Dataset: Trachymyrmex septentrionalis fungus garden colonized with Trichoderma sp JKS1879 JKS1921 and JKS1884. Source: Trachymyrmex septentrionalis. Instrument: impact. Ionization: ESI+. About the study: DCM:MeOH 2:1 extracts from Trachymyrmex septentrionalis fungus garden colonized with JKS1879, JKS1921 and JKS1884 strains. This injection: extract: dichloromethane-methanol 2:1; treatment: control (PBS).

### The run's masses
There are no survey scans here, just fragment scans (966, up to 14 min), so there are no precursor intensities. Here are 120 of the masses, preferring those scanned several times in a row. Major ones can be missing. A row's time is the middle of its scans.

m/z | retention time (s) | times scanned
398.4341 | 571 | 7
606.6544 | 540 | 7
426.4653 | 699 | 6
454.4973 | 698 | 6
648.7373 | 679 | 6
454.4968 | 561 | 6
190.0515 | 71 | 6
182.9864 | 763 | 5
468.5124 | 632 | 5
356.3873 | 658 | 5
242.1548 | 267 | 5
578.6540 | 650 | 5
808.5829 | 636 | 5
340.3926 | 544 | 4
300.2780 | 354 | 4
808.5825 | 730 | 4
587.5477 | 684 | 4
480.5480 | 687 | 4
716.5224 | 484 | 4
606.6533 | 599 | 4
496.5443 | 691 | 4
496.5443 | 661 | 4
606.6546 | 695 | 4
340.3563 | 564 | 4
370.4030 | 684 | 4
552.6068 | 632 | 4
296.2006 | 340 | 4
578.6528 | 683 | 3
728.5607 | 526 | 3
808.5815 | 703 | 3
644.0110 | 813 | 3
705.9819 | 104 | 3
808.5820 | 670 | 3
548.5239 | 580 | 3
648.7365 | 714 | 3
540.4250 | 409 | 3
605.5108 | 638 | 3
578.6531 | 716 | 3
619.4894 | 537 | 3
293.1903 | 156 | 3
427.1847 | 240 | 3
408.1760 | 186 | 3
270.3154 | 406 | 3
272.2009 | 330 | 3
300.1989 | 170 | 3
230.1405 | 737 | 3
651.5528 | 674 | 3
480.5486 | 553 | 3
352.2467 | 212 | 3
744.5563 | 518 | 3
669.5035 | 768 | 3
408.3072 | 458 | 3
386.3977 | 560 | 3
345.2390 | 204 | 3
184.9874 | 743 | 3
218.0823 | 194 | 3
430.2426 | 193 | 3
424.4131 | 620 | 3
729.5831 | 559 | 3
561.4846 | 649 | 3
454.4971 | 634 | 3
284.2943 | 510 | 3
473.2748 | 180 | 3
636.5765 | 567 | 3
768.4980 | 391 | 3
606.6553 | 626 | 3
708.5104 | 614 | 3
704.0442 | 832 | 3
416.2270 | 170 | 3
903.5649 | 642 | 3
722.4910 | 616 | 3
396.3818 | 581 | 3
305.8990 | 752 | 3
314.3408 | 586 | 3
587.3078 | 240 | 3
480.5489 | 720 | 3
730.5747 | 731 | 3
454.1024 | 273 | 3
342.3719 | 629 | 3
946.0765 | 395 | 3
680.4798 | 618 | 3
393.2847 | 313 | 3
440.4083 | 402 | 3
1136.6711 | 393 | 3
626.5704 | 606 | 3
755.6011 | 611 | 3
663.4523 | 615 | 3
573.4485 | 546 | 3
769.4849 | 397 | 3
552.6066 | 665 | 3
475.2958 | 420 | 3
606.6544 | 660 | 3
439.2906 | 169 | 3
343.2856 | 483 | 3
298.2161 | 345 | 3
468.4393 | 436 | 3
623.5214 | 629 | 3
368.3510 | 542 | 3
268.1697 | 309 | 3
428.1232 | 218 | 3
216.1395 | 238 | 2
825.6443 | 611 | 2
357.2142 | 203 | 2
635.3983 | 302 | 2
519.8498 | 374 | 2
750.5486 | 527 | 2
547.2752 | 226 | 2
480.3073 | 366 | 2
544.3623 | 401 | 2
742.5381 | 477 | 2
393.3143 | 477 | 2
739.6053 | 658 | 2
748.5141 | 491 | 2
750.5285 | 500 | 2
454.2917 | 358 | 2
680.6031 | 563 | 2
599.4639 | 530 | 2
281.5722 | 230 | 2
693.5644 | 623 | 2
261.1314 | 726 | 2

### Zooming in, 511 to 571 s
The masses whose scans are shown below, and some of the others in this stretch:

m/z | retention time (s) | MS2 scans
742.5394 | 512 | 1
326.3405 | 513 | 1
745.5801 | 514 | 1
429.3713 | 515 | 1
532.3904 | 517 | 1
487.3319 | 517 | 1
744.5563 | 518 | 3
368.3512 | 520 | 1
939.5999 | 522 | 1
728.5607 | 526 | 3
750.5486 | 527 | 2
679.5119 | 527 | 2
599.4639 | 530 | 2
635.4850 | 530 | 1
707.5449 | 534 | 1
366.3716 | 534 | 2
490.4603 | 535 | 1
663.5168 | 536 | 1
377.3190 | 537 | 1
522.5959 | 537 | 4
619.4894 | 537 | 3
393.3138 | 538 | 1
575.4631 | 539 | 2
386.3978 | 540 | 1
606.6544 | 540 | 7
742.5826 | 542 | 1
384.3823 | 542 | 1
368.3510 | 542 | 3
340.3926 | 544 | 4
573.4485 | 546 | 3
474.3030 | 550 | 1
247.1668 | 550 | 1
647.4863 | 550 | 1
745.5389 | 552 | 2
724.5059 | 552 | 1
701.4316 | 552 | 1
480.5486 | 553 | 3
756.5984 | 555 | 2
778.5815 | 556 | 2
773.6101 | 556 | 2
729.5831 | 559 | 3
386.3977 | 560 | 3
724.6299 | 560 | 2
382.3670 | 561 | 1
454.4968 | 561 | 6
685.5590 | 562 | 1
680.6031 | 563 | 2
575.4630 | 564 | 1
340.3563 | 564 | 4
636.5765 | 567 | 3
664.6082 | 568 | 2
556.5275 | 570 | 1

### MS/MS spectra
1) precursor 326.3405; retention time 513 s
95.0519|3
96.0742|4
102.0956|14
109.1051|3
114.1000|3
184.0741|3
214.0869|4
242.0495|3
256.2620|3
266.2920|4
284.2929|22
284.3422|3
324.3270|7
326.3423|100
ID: Ion formula C21H44NO+; adduct and structure open. A better scan would help confirm this.

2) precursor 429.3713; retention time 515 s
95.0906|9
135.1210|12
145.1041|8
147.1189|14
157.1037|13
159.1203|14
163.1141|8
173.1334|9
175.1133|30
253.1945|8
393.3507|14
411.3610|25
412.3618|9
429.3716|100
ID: Ion formula C29H49O2+; adduct and structure open. A better scan would help confirm this. Confidence 0.97.
Peak formulas, by exact mass: m/z 147.1189 C11H15+; m/z 173.1334 C13H17+; m/z 175.1133 C12H15O+; m/z 393.3507 C29H45+; m/z 411.3610 C29H47O+; m/z 429.3716 C29H49O2+ precursor

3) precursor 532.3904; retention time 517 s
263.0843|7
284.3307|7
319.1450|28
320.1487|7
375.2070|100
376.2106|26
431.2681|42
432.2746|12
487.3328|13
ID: Tentative composition C32H55NO3P+. A better scan would help confirm this.

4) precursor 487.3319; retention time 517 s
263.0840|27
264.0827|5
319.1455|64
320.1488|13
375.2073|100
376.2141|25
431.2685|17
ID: Ion C30H48O3P+, likely [M+H]+ of C30H47O3P; structure open. Confidence 0.76. Class: Benzene and substituted derivatives. A better scan would help confirm this.
Ranked candidates for C30H47O3P [M+H]+: CCP(=O)(Oc1ccc(C(C)(C)C)cc1C(C)(C)C)Oc1ccc(C(C)(C)C)cc1C(C)(C)C (in silico) 0.10; bis(2,4-ditert-butylphenyl) ethyl phosphite, CCOP(Oc1ccc(C(C)(C)C)cc1C(C)(C)C)Oc1ccc(C(C)(C)C)cc1C(C)(C)C 0.04; bis(2,4-ditert-butyl-6-methylphenyl) hydrogen phosphite, Cc1cc(C(C)(C)C)cc(C(C)(C)C)c1OP(O)Oc1c(C)cc(C(C)(C)C)cc1C(C)(C)C 0.03; something else 0.83
Peak formulas, by exact mass: m/z 263.0840 C14H16O3P+; m/z 319.1455 C18H24O3P+; m/z 375.2073 C22H32O3P+

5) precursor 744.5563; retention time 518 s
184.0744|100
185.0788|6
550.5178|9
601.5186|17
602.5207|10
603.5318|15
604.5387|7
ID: Ion formula C41H79NO8P+; adduct and structure open. Confidence 0.99. Class: Glycerophospholipids.
Peak formulas, by exact mass: m/z 184.0744 C5H15NO4P+; m/z 602.5207 C38H68NO4+

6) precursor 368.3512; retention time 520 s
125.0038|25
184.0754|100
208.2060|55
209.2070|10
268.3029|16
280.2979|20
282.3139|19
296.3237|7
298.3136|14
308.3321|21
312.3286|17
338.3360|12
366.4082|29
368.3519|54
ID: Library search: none. Candidate ion formulas, none certain: C23H46NO2+, score 0.68. The first would be C23H45NO2 as [M+H]+. Assuming C23H46NO2+: assigned product ions: 312.3286 C20H42NO+, 308.3321 C21H42N+, 298.3136 C19H40NO+, 268.3029 C18H38N+, 208.2060 C14H26N+. Precursor loses C2H4O2 to 308.3321.

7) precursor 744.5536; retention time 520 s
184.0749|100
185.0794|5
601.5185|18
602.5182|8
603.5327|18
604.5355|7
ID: Ion formula C41H79NO8P+; adduct and structure open. Confidence 0.99. Class: Glycerophospholipids.
Peak formulas, by exact mass: m/z 184.0749 C5H15NO4P+; m/z 602.5182 C38H68NO4+

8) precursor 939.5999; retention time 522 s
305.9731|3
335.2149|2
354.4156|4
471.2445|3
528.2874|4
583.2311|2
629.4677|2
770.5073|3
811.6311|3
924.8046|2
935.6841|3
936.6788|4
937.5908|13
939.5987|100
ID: Tentative composition C56H84NaO10+. This ion alone may not settle the call. Confidence 0.74.
Peak formulas, by exact mass: m/z 583.2311 C33H36NaO8+; m/z 939.5987 C56H84NaO10+ precursor

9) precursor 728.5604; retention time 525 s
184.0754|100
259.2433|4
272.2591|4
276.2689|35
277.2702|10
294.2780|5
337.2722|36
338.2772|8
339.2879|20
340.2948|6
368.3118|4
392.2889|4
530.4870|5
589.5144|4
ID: Ion formula C41H79NO7P+; adduct and structure open. Confidence 1.00. Class: Glycerophospholipids.
Peak formulas, by exact mass: m/z 259.2433 C19H31+; m/z 272.2591 C16H34NO2+; m/z 276.2689 C19H34N+

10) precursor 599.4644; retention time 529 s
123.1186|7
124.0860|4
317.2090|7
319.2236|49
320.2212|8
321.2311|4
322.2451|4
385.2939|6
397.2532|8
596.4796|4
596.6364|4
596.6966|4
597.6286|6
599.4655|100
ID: Ion C36H64NaO5+, likely [M+Na]+ of C36H64O5; structure open. A better scan would help confirm this. Confidence 0.71.
Peak formulas, by exact mass: m/z 123.1186 C9H15+; m/z 317.2090 C18H30NaO3+; m/z 319.2236 C18H32NaO3+; m/z 599.4655 C36H64NaO5+ precursor

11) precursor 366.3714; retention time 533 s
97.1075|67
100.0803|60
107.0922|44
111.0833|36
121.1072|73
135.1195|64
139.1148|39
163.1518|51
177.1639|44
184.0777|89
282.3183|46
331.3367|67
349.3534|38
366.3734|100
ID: Tentative composition C24H48NO+. Some main peaks are unassigned, so the spectrum may be mixed.

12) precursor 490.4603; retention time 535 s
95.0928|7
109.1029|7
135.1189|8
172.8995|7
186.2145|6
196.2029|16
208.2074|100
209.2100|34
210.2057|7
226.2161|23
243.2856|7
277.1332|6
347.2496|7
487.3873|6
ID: Ion formula C32H60NO2+; adduct and structure open. Confidence 0.96. Class: Sphingolipids.
Peak formulas, by exact mass: m/z 109.1029 C8H13+; m/z 135.1189 C10H15+; m/z 208.2074 C14H26N+; m/z 226.2161 C14H28NO+

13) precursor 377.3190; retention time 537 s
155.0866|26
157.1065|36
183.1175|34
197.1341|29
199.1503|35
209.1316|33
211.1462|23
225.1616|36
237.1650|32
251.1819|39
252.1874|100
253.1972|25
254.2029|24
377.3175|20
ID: Tentative composition C28H41+. Confidence 0.73.
Ranked candidates: CC(C)C(C)C=CC(C)C1CC=C2C3=C(CCC21C)C1(C)CCC(O)CC1=CC3 as [M+H-H2O]+ 0.08; CC(C)C(C)C=CC(C)C1CCC2C3=CC=C4C=CCCC4(C)C3=CCC21C as [M+H]+ 0.07; something else 0.85
Peak formulas, by exact mass: m/z 155.0866 C12H11+; m/z 183.1175 C14H15+; m/z 197.1341 C15H17+; m/z 199.1503 C15H19+; m/z 237.1650 C18H21+; m/z 251.1819 C19H23+; m/z 253.1972 C19H25+

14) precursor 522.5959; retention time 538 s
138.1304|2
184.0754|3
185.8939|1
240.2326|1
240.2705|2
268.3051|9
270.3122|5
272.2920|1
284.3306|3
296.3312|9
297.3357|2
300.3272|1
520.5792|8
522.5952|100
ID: Tentative composition C36H76N+.

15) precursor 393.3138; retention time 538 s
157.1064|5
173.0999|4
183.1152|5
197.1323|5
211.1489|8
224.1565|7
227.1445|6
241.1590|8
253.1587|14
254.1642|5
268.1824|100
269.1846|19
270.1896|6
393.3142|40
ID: Tentative composition C28H41O+. A better scan would help confirm this. Confidence 0.83.
Ranked candidates: Ergosta-4,6,8(14),22-tetraen-3-one, CC(C)C(C)C=CC(C)C1CCC2=C3C=CC4=CC(=O)CCC4(C)C3CCC21C as [M+H]+ 0.18; Ergosterol peroxide, CC(C)C(C)C=CC(C)C1CCC2C1(C)CCC1C23C=CC2(CC(O)CCC12C)OO3 as [M+H-2H2O]+ 0.15; something else 0.67
Peak formulas, by exact mass: m/z 197.1323 C15H17+; m/z 211.1489 C16H19+; m/z 227.1445 C16H19O+; m/z 241.1590 C17H21O+; m/z 253.1587 C18H21O+; m/z 393.3142 C28H41O+ precursor

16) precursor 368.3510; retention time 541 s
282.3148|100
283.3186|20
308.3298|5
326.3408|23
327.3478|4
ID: Ion formula C23H46NO2+; adduct and structure open. Confidence 0.99.
Peak formulas, by exact mass: m/z 282.3148 C19H40N+; m/z 326.3408 C21H44NO+

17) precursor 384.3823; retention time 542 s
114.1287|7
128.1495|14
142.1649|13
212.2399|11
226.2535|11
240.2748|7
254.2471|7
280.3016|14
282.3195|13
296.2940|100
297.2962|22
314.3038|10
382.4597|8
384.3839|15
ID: Tentative composition C24H50NO2+. Confidence 0.80.
Peak formulas, by exact mass: m/z 114.1287 C7H16N+; m/z 212.2399 C14H30N+; m/z 226.2535 C15H32N+; m/z 254.2471 C16H32NO+; m/z 280.3016 C19H38N+; m/z 282.3195 C19H40N+; m/z 296.2940 C19H38NO+; m/z 384.3839 C24H50NO2+ precursor

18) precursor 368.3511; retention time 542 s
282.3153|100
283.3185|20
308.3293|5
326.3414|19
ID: Ion formula C23H46NO2+; adduct and structure open. Confidence 0.99.
Peak formulas, by exact mass: m/z 282.3153 C19H40N+; m/z 326.3414 C21H44NO+

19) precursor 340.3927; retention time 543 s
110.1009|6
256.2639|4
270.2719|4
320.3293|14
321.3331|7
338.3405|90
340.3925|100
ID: Tentative composition C23H50N+. A better scan would help confirm this.

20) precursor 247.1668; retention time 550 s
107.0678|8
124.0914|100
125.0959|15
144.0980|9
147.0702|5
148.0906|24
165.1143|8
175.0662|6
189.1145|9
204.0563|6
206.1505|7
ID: Tentative composition C12H19N6+. A better scan would help confirm this. Some main peaks are unassigned, so the spectrum may be mixed.

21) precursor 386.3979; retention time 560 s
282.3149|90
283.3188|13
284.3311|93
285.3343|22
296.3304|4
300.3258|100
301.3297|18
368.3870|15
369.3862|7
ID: Ion C24H52NO2+, likely [M+H]+ of C24H51NO2; structure open. Confidence 0.72.
Peak formulas, by exact mass: m/z 282.3149 C19H40N+; m/z 284.3311 C19H42N+; m/z 296.3304 C20H42N+; m/z 300.3258 C19H42NO+

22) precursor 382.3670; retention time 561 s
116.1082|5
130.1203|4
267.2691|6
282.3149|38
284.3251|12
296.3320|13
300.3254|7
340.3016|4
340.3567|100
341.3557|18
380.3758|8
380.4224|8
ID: Ion C24H48NO2+, likely [M+H]+ of C24H47NO2; structure open. Confidence 0.87.
Peak formulas, by exact mass: m/z 116.1082 C6H14NO+; m/z 267.2691 C18H35O+; m/z 282.3149 C19H40N+; m/z 296.3320 C20H42N+; m/z 300.3254 C19H42NO+; m/z 340.3567 C22H46NO+

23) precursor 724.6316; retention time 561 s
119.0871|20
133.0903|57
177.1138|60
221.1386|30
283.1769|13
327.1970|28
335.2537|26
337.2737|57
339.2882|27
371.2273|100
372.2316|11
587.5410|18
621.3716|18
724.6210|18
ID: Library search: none. No formula scored well. Small ions: 119.0871 C9H11+.

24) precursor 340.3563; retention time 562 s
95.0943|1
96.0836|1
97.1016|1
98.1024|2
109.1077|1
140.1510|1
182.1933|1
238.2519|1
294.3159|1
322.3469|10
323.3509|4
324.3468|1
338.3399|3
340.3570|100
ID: Ion C22H46NO+, likely [M+H]+ of C22H45NO; structure open. Confidence 0.89.
Ranked candidates for C22H45NO [M+H]+: 2-[[(Z)-icos-11-enyl]amino]ethanol, CCCCCCCCC=CCCCCCCCCCCNCCO 0.28; 3-(nonadec-1-enylamino)propan-1-ol, CCCCCCCCCCCCCCCCCC=CNCCCO 0.06; CCCCCCCCCCCCCCCCC1CCC(O)C(C)N1 (in silico) 0.03; something else 0.63
Peak formulas, by exact mass: m/z 97.1016 C7H13+; m/z 294.3159 C20H40N+; m/z 322.3469 C22H44N+; m/z 340.3570 C22H46NO+ precursor

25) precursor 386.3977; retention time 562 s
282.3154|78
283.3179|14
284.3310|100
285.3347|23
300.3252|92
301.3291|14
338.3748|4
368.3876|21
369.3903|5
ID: Ion C24H52NO2+, likely [M+H]+ of C24H51NO2; structure open. Confidence 0.72.
Peak formulas, by exact mass: m/z 282.3154 C19H40N+; m/z 284.3310 C19H42N+; m/z 300.3252 C19H42NO+; m/z 368.3876 C24H50NO+

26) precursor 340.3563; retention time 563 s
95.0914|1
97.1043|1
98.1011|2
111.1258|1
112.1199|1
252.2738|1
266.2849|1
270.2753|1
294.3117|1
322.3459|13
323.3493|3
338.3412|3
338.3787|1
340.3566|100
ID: Ion C22H46NO+, likely [M+H]+ of C22H45NO; structure open. Confidence 0.89.
Ranked candidates for C22H45NO [M+H]+: 2-[[(Z)-icos-11-enyl]amino]ethanol, CCCCCCCCC=CCCCCCCCCCCNCCO 0.28; 3-(nonadec-1-enylamino)propan-1-ol, CCCCCCCCCCCCCCCCCC=CNCCCO 0.06; CCCCCCCCCCCCCCCCC1CCC(O)C(C)N1 (in silico) 0.03; something else 0.63
Peak formulas, by exact mass: m/z 266.2849 C18H36N+; m/z 322.3459 C22H44N+; m/z 340.3566 C22H46NO+ precursor

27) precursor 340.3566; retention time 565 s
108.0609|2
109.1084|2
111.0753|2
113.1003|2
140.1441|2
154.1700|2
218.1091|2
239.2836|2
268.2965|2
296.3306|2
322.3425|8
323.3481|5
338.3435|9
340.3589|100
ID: Tentative composition C22H46NO+.

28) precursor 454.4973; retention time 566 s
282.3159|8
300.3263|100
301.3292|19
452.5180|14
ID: Tentative composition C30H64NO+. Confidence 0.81.
Peak formulas, by exact mass: m/z 282.3159 C19H40N+; m/z 300.3263 C19H42NO+

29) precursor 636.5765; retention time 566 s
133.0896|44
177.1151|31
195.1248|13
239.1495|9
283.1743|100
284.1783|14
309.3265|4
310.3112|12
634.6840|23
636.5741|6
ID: Tentative composition C36H78NO7+. Confidence 0.58.
Peak formulas, by exact mass: m/z 195.1248 C8H19O5+; m/z 239.1495 C10H23O6+; m/z 283.1743 C12H27O7+; m/z 310.3112 C20H40NO+; m/z 636.5741 C36H78NO7+ precursor

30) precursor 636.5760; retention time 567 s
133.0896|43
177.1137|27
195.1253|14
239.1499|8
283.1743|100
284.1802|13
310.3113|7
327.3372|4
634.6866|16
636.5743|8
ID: Tentative composition C36H78NO7+. This ion alone may not settle the call.

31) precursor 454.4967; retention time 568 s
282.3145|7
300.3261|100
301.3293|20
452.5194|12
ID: Tentative composition C30H64NO+. Confidence 0.81.
Peak formulas, by exact mass: m/z 300.3261 C19H42NO+

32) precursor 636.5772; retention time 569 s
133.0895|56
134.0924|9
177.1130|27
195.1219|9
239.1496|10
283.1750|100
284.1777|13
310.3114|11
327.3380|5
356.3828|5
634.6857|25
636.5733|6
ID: Tentative composition C36H78NO7+. Confidence 0.58.
Peak formulas, by exact mass: m/z 239.1496 C10H23O6+; m/z 283.1750 C12H27O7+; m/z 310.3114 C20H40NO+; m/z 636.5733 C36H78NO7+ precursor

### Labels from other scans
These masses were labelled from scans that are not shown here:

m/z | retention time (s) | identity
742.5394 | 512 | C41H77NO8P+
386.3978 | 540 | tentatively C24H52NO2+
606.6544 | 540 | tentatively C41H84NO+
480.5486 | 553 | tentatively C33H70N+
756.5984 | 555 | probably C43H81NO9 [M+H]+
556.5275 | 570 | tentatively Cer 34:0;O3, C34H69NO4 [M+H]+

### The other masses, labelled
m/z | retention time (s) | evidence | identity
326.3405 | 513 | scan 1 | probably C21H44NO+
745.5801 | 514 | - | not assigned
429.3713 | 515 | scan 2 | probably C29H49O2+
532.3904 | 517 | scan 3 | tentatively C32H55NO3P+
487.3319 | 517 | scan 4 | probably C30H47O3P [M+H]+
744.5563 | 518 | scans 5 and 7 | C41H79NO8P+
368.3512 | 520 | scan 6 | not assigned
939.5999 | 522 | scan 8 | tentatively C56H84NaO10+
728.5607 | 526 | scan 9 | C41H79NO7P+
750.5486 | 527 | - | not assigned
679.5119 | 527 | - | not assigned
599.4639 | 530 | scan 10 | probably C36H64O5 [M+Na]+
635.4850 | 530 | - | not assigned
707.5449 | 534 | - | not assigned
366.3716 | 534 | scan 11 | tentatively C24H48NO+ (the spectrum may be mixed)
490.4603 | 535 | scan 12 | C32H60NO2+
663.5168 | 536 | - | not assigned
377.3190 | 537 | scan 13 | tentatively C28H41+
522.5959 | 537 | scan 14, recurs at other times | tentatively C36H76N+ (perhaps background, or a peak's tail)
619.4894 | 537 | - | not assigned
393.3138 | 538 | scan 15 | tentatively C28H41O+
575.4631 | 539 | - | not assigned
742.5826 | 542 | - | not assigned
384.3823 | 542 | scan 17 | tentatively C24H50NO2+
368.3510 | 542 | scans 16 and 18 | C23H46NO2+
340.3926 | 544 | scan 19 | tentatively C23H50N+
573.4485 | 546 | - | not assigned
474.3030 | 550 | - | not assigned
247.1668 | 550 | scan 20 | tentatively C12H19N6+ (the spectrum may be mixed)
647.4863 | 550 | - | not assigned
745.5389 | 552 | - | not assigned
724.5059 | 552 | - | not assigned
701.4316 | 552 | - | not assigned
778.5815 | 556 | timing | probably [M+Na]+ of the molecule that gives 756.5984 (C43H81NO9)
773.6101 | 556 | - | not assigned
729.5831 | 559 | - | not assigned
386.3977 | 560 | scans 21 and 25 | probably C24H51NO2 [M+H]+
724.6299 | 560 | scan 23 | not assigned
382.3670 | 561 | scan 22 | probably C24H47NO2 [M+H]+
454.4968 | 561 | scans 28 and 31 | tentatively C30H64NO+
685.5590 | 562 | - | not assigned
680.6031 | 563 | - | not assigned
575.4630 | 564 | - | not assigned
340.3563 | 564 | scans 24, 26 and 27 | probably C22H45NO [M+H]+
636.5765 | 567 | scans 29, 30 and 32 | tentatively C36H78NO7+
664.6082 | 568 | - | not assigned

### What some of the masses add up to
- At 555 s, 2 masses probably come from one molecule, C43H81NO9: 756.5984 [M+H]+ and 778.5815 [M+Na]+.